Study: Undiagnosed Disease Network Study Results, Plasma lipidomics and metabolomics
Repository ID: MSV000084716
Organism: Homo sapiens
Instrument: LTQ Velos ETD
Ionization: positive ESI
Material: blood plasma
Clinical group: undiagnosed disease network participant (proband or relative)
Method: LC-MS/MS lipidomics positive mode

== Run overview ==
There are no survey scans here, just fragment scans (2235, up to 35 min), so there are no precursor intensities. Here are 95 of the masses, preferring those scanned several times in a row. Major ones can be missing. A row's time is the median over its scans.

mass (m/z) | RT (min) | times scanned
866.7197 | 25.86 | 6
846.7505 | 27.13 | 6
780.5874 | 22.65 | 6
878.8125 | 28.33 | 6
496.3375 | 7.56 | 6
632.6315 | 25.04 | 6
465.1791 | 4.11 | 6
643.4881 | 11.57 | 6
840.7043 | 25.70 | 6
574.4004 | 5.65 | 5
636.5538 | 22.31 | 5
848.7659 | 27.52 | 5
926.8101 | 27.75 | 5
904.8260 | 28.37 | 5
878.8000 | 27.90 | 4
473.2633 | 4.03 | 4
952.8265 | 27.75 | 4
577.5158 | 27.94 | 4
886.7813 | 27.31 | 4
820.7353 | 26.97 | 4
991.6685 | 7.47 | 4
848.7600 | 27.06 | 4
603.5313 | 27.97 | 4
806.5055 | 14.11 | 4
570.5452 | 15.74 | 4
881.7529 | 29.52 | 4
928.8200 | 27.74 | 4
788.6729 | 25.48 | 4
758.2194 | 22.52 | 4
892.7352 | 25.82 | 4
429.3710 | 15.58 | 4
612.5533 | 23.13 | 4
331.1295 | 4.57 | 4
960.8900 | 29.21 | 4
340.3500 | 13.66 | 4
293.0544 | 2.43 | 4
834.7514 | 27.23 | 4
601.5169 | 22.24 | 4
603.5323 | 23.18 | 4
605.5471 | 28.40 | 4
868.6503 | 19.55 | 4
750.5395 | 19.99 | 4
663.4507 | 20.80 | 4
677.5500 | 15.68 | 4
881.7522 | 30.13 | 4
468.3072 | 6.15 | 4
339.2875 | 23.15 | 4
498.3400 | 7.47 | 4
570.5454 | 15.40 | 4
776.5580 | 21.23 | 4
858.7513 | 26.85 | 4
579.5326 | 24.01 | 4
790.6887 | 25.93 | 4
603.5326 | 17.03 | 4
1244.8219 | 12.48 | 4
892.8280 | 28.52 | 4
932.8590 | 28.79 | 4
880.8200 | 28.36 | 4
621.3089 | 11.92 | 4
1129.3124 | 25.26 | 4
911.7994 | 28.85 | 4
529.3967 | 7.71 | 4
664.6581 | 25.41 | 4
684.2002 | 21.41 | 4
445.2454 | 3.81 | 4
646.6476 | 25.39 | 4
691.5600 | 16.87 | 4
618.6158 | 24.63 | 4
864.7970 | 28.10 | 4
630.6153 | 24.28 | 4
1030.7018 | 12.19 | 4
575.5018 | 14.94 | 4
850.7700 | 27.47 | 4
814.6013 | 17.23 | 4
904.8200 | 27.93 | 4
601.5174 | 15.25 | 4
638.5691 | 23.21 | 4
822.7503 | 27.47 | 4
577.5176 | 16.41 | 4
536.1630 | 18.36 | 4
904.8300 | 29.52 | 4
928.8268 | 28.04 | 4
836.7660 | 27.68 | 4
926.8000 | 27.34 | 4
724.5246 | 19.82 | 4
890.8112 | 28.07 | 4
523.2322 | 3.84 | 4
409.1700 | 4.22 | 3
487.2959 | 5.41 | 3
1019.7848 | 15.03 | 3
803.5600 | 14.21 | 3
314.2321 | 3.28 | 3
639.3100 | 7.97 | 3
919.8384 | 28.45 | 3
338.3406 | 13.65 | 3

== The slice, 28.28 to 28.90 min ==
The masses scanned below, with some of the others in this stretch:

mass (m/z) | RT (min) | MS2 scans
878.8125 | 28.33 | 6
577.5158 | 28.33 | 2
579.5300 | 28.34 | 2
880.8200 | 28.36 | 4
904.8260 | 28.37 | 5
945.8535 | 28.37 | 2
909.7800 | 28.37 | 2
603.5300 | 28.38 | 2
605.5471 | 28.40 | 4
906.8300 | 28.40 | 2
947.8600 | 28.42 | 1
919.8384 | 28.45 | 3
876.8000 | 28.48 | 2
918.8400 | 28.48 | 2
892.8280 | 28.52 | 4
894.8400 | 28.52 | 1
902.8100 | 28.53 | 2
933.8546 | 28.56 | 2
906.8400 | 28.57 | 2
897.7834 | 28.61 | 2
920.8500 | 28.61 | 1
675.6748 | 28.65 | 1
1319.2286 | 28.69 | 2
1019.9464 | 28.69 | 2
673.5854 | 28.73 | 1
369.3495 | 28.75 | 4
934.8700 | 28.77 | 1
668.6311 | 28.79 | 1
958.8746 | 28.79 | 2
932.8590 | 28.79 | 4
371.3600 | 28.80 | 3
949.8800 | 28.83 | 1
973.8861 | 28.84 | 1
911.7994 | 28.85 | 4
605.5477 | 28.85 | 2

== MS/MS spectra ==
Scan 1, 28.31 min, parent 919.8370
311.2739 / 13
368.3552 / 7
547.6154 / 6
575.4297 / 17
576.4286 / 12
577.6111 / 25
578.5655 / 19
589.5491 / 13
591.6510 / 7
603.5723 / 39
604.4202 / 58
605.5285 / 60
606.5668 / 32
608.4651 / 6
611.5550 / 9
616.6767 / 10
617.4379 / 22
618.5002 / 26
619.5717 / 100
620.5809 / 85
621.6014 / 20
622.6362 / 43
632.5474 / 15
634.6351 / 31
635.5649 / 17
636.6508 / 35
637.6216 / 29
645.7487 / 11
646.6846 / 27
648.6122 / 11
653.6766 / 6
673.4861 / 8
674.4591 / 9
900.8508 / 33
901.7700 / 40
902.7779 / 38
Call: Ion formula probably C57H111N2O6+. This ion alone may not settle the call.

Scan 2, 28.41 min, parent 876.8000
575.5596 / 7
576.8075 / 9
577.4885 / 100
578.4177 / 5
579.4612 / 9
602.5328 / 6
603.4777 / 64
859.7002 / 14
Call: Ion formula probably C55H106NO6+. This scan alone may not settle the call. Much of the strong signal is not assigned to this ion.

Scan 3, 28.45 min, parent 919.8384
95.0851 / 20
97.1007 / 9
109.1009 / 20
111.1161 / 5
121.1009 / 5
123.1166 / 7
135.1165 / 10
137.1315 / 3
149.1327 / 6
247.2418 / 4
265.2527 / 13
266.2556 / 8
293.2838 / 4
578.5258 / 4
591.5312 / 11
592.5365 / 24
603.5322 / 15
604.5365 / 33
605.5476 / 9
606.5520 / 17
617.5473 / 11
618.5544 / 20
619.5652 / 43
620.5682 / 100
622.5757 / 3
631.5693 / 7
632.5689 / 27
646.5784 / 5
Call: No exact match. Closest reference: TG 53:2 ([M+NH4]+ 890.8171), shifted by +29.0265 (+CH3N). 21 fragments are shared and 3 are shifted. Ion C57H111N2O6+, neutral C57H107NO6. Treat the relationship as a lead only.
Peaks: 95.0851 C7H11+; 97.1007 C7H13+; 109.1009 C8H13+; 111.1161 C8H15+; 121.1009 C9H13+; 123.1166 C9H15+; 135.1165 C10H15+; 137.1315 C10H17+; 149.1327 C11H17+; 247.2418 C18H31+; 265.2527 C18H33O+; 619.5652 C40H75O4+; 646.5784 C41H76NO4+

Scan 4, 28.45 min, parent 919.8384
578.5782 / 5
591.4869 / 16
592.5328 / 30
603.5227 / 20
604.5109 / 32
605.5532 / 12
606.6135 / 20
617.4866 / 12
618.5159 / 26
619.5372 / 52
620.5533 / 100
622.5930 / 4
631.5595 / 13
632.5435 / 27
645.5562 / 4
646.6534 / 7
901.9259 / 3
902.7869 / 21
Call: The ion is C57H111N2O6+. This ion alone may not settle the call.

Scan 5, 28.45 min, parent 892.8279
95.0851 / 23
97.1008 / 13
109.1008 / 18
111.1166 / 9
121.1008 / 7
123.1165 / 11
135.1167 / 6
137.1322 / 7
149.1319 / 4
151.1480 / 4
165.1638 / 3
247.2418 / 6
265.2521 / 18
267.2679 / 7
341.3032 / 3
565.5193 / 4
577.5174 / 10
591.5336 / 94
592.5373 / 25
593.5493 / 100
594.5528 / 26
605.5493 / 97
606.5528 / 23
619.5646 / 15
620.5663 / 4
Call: Level 3: TG 53:1 | C56H106O6 | [M+NH4]+.
Peaks: 95.0851 C7H11+; 97.1008 C7H13+; 109.1008 C8H13+; 111.1166 C8H15+; 121.1008 C9H13+; 123.1165 C9H15+; 135.1167 C10H15+; 137.1322 C10H17+; 151.1480 C11H19+; 247.2418 C18H31+; 265.2521 C18H33O+; 267.2679 C18H35O+; 565.5193 C36H69O4+; 577.5174 C37H69O4+; 591.5336 C38H71O4+; 593.5493 C38H73O4+; 605.5493 C39H73O4+; 619.5646 C40H75O4+

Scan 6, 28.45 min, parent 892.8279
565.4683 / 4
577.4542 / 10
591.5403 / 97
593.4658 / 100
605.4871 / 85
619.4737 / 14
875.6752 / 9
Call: Ion formula probably C56H110NO6+. Much of the strong signal is not assigned to this ion.

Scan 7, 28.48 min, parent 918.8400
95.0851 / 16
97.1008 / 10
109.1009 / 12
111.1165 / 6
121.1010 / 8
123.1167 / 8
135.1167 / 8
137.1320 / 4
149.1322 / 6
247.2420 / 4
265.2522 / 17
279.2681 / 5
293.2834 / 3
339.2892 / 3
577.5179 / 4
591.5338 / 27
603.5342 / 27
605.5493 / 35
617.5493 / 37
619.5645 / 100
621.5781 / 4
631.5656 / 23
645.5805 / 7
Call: Lipid: TG 55:2 (C58H108O6, [M+NH4]+).
Peaks: 95.0851 C7H11+; 97.1008 C7H13+; 109.1009 C8H13+; 111.1165 C8H15+; 121.1010 C9H13+; 123.1167 C9H15+; 135.1167 C10H15+; 149.1322 C11H17+; 265.2522 C18H33O+; 279.2681 C19H35O+; 591.5338 C38H71O4+; 603.5342 C39H71O4+; 605.5493 C39H73O4+; 617.5493 C40H73O4+; 619.5645 C40H75O4+; 621.5781 C40H77O4+; 631.5656 C41H75O4+; 645.5805 C42H77O4+

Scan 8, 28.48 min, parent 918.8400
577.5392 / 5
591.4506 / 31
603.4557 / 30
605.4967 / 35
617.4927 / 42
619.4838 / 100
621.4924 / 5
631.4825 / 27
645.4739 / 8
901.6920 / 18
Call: Ion formula probably C58H112NO6+. Much of the strong signal is not assigned to this ion.

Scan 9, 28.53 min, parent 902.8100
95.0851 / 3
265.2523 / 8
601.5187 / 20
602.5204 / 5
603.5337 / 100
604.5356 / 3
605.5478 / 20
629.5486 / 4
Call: [M+NH4]+ of TG 54:3, C57H104O6 (rule-based lipid annotation). Only the total of carbons and double bonds is known.
Peaks: 265.2523 C18H33O+; 601.5187 C39H69O4+; 603.5337 C39H71O4+; 605.5478 C39H73O4+; 629.5486 C41H73O4+

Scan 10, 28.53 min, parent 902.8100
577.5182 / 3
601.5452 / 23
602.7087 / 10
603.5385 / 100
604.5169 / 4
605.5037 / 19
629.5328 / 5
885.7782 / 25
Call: Ion formula probably C57H108NO6+.

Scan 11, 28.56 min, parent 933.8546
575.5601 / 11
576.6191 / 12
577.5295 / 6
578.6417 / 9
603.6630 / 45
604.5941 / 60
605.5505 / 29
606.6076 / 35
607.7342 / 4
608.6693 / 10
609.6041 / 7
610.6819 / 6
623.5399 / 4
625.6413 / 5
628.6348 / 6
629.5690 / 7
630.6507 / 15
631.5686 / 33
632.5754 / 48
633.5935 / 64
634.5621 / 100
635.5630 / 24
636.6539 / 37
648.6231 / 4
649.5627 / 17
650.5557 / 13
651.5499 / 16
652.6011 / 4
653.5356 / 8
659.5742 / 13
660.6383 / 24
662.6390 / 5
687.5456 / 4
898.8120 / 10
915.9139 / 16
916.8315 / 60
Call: The ion is C58H113N2O6+. This ion alone may not settle the call. Confidence 0.96.
Peaks: 577.5295 C36H69N2O3+; 605.5505 C39H73O4+; 608.6693 C41H86NO+; 625.6413 C43H81N2+; 628.6348 C43H82NO+; 629.5690 C38H77O6+; 630.6507 C43H84NO+; 632.5754 C41H76O4+•; 633.5935 C40H77N2O3+; 634.5621 C39H74N2O4+•; 649.5627 C40H75NO5+•; 650.5557 C39H74N2O5+•; 916.8315 C58H110NO6+ (NH3 lost)

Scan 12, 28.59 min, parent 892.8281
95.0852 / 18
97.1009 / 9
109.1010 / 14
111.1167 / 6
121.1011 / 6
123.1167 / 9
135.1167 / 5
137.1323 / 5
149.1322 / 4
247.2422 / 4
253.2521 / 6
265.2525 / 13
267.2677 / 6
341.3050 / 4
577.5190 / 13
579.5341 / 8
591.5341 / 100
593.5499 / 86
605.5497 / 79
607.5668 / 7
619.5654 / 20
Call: triacylglycerol; TG 53:1; C56H106O6; [M+NH4]+. Sum composition; the individual chains are not resolved.
Peaks: 95.0852 C7H11+; 97.1009 C7H13+; 109.1010 C8H13+; 111.1167 C8H15+; 121.1011 C9H13+; 123.1167 C9H15+; 135.1167 C10H15+; 137.1323 C10H17+; 247.2422 C18H31+; 253.2521 C17H33O+; 265.2525 C18H33O+; 267.2677 C18H35O+; 577.5190 C37H69O4+; 579.5341 C37H71O4+; 591.5341 C38H71O4+; 593.5499 C38H73O4+; 605.5497 C39H73O4+; 607.5668 C39H75O4+; 619.5654 C40H75O4+

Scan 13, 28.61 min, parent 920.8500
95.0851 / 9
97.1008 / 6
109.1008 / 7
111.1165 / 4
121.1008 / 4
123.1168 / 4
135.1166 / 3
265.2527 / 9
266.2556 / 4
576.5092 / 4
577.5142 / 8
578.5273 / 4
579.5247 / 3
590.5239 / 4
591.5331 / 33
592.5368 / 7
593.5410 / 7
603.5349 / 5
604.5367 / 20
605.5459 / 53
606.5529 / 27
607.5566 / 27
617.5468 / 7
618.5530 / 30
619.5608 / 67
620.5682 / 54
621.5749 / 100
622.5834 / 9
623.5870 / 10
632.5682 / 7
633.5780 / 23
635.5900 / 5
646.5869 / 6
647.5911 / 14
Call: The ion is C58H112NO6+. What was isolated is the M+2 isotope of that ion.

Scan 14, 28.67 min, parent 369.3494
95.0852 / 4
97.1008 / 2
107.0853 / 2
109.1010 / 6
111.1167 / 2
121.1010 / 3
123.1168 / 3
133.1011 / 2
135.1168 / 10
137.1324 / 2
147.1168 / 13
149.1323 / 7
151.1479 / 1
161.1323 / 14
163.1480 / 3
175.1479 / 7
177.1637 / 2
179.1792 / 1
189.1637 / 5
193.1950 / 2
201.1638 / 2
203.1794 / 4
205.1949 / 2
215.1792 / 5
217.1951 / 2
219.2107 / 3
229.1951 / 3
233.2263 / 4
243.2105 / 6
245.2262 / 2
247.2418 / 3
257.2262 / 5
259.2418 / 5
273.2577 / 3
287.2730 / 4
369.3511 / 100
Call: The ion is C27H45+. Confidence 1.00.
Peaks: 95.0852 C7H11+; 97.1008 C7H13+; 107.0853 C8H11+; 109.1010 C8H13+; 111.1167 C8H15+; 121.1010 C9H13+; 123.1168 C9H15+; 133.1011 C10H13+; 135.1168 C10H15+; 137.1324 C10H17+; 147.1168 C11H15+; 149.1323 C11H17+; 151.1479 C11H19+; 161.1323 C12H17+; 163.1480 C12H19+; 175.1479 C13H19+ (C14H26 lost); 177.1637 C13H21+ (C14H24 lost); 179.1792 C13H23+ (C14H22 lost); 189.1637 C14H21+ (C13H24 lost); 193.1950 C14H25+ (C13H20 lost); 201.1638 C15H21+ (C12H24 lost); 203.1794 C15H23+ (C12H22 lost); 205.1949 C15H25+ (C12H20 lost); 215.1792 C16H23+ (C11H22 lost); 217.1951 C16H25+ (C11H20 lost); 219.2107 C16H27+ (C11H18 lost); 229.1951 C17H25+ (C10H20 lost); 233.2263 C17H29+ (C10H16 lost); 243.2105 C18H27+ (C9H18 lost); 245.2262 C18H29+ (C9H16 lost); 247.2418 C18H31+ (C9H14 lost); 257.2262 C19H29+ (C8H16 lost); 259.2418 C19H31+ (C8H14 lost); 273.2577 C20H33+ (C7H12 lost); 287.2730 C21H35+ (C6H10 lost); 369.3511 precursor

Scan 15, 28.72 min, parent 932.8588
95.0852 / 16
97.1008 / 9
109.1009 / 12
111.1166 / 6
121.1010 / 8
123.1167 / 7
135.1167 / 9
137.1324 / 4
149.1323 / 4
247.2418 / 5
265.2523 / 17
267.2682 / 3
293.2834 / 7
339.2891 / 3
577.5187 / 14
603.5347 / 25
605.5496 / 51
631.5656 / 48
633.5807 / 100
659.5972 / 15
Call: Level 3: TG 56:2 | C59H110O6 | [M+NH4]+.
Peaks: 95.0852 C7H11+; 97.1008 C7H13+; 109.1009 C8H13+; 111.1166 C8H15+; 121.1010 C9H13+; 123.1167 C9H15+; 135.1167 C10H15+; 149.1323 C11H17+; 247.2418 C18H31+; 265.2523 C18H33O+; 293.2834 C20H37O+; 577.5187 C37H69O4+; 603.5347 C39H71O4+; 605.5496 C39H73O4+; 631.5656 C41H75O4+; 633.5807 C41H77O4+; 659.5972 C43H79O4+

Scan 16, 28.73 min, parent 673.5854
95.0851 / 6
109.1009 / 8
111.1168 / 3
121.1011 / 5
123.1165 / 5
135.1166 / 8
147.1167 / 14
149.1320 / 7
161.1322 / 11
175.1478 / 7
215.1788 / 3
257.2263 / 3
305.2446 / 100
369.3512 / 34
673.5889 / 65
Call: C45H78NaO2+; most likely C45H78O2 as [M+Na]+. No structure assigned. Confidence 0.97.
Peaks: 95.0851 C7H11+; 109.1009 C8H13+; 121.1011 C9H13+; 123.1165 C9H15+; 135.1166 C10H15+; 147.1167 C11H15+; 149.1320 C11H17+; 161.1322 C12H17+; 175.1478 C13H19+; 305.2446 C18H34NaO2+; 369.3512 C27H45+; 673.5889 precursor

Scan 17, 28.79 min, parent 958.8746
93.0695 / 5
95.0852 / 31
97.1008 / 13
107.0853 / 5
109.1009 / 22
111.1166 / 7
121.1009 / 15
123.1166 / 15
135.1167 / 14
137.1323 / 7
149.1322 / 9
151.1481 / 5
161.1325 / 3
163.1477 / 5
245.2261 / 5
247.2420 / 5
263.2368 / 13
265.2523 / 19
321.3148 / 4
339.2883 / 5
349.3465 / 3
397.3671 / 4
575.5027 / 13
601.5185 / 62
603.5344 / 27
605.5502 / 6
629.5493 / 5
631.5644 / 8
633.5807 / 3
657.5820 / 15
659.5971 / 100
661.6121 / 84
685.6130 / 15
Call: Lipid: TG 58:3 (C61H112O6, [M+NH4]+). Only the total of carbons and double bonds is known.
Peaks: 93.0695 C7H9+; 95.0852 C7H11+; 97.1008 C7H13+; 107.0853 C8H11+; 109.1009 C8H13+; 111.1166 C8H15+; 121.1009 C9H13+; 123.1166 C9H15+; 135.1167 C10H15+; 137.1323 C10H17+; 149.1322 C11H17+; 151.1481 C11H19+; 163.1477 C12H19+; 245.2261 C18H29+; 247.2420 C18H31+; 263.2368 C18H31O+; 265.2523 C18H33O+; 321.3148 C22H41O+; 339.2883 C21H39O3+; 397.3671 C25H49O3+; 575.5027 C37H67O4+; 601.5185 C39H69O4+; 603.5344 C39H71O4+; 605.5502 C39H73O4+; 629.5493 C41H73O4+; 631.5644 C41H75O4+; 657.5820 C43H77O4+; 659.5971 C43H79O4+; 661.6121 C43H81O4+; 685.6130 C45H81O4+

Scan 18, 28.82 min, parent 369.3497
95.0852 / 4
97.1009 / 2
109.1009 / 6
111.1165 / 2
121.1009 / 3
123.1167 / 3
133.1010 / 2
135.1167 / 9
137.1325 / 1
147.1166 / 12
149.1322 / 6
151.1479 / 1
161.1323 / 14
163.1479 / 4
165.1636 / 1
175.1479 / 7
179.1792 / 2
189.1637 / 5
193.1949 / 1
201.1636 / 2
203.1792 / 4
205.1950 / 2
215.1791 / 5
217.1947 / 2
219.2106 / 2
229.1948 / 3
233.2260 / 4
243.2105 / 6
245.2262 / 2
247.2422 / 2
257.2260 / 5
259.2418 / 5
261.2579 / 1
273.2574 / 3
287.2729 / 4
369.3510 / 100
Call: The ion is C27H45+. Confidence 1.00. Class: Steroids and steroid derivatives.
Peaks: 95.0852 C7H11+; 97.1009 C7H13+; 109.1009 C8H13+; 111.1165 C8H15+; 121.1009 C9H13+; 123.1167 C9H15+; 133.1010 C10H13+; 135.1167 C10H15+; 137.1325 C10H17+; 147.1166 C11H15+; 149.1322 C11H17+; 151.1479 C11H19+; 161.1323 C12H17+; 163.1479 C12H19+; 165.1636 C12H21+; 175.1479 C13H19+ (C14H26 lost); 179.1792 C13H23+ (C14H22 lost); 189.1637 C14H21+ (C13H24 lost); 193.1949 C14H25+ (C13H20 lost); 201.1636 C15H21+ (C12H24 lost); 203.1792 C15H23+ (C12H22 lost); 205.1950 C15H25+ (C12H20 lost); 215.1791 C16H23+ (C11H22 lost); 217.1947 C16H25+ (C11H20 lost); 219.2106 C16H27+ (C11H18 lost); 229.1948 C17H25+ (C10H20 lost); 233.2260 C17H29+ (C10H16 lost); 243.2105 C18H27+ (C9H18 lost); 245.2262 C18H29+ (C9H16 lost); 247.2422 C18H31+ (C9H14 lost); 257.2260 C19H29+ (C8H16 lost); 259.2418 C19H31+ (C8H14 lost); 261.2579 C19H33+ (C8H12 lost); 273.2574 C20H33+ (C7H12 lost); 287.2729 C21H35+ (C6H10 lost); 369.3510 precursor

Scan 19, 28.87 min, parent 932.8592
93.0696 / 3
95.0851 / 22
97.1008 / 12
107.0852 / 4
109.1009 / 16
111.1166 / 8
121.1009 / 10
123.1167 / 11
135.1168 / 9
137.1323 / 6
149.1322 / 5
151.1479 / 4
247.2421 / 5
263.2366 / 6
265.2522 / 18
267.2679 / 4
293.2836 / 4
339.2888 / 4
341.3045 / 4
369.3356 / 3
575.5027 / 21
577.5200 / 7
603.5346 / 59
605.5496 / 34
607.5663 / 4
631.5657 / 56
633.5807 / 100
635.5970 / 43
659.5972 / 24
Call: Lipid: TG 56:2 (C59H110O6, [M+NH4]+).
Peaks: 95.0851 C7H11+; 97.1008 C7H13+; 109.1009 C8H13+; 111.1166 C8H15+; 121.1009 C9H13+; 123.1167 C9H15+; 135.1168 C10H15+; 137.1323 C10H17+; 149.1322 C11H17+; 247.2421 C18H31+; 263.2366 C18H31O+; 265.2522 C18H33O+; 575.5027 C37H67O4+; 577.5200 C37H69O4+; 603.5346 C39H71O4+; 605.5496 C39H73O4+; 631.5657 C41H75O4+; 633.5807 C41H77O4+; 635.5970 C41H79O4+; 659.5972 C43H79O4+

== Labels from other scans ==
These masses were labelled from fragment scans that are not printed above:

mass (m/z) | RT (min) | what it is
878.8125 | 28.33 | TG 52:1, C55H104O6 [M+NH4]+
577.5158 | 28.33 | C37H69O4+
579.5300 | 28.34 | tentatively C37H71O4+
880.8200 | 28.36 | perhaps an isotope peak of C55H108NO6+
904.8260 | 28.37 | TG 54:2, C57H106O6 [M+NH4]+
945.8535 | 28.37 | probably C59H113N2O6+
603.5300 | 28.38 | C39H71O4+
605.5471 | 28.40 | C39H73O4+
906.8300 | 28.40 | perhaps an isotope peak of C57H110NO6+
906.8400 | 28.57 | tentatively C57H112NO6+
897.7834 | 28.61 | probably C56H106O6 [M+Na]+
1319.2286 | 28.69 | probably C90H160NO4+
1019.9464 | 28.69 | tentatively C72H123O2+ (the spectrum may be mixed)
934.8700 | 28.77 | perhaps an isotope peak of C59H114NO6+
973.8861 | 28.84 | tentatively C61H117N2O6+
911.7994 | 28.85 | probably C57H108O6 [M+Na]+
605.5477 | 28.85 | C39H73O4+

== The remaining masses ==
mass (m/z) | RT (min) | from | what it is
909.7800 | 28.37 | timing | probably [M+Na]+ of the molecule that gives 904.8260 (TG 54:2)
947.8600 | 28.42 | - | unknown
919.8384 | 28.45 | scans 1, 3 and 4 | probably C57H107NO6 [M+NH4]+
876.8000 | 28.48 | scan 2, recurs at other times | tentatively C55H106NO6+ (the spectrum may be mixed) (perhaps background, or a peak's tail)
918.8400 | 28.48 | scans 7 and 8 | TG 55:2, C58H108O6 [M+NH4]+
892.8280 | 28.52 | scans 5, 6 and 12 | TG 53:1, C56H106O6 [M+NH4]+
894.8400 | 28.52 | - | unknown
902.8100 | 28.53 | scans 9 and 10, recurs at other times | TG 54:3, C57H104O6 [M+NH4]+ (perhaps background, or a peak's tail)
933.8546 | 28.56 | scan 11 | probably C58H113N2O6+
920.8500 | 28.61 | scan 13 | perhaps an isotope peak of C58H112NO6+
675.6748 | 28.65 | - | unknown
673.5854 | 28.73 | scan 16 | probably C45H78O2 [M+Na]+
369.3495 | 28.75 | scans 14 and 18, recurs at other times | C27H45+ (perhaps background, or a peak's tail)
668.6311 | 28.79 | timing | probably [M+NH4]+ of the molecule that gives 673.5854 (C45H78O2)
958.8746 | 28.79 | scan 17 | TG 58:3, C61H112O6 [M+NH4]+
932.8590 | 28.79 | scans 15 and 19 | TG 56:2, C59H110O6 [M+NH4]+
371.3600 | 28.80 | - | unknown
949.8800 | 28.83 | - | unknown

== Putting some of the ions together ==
- At 28.37 min, 2 masses probably come from one molecule, TG 54:2 (C57H106O6): 904.8260 [M+NH4]+ and 909.7800 [M+Na]+.
- At 28.73 min, 2 masses probably come from one molecule, C45H78O2: 673.5854 [M+Na]+ and 668.6311 [M+NH4]+.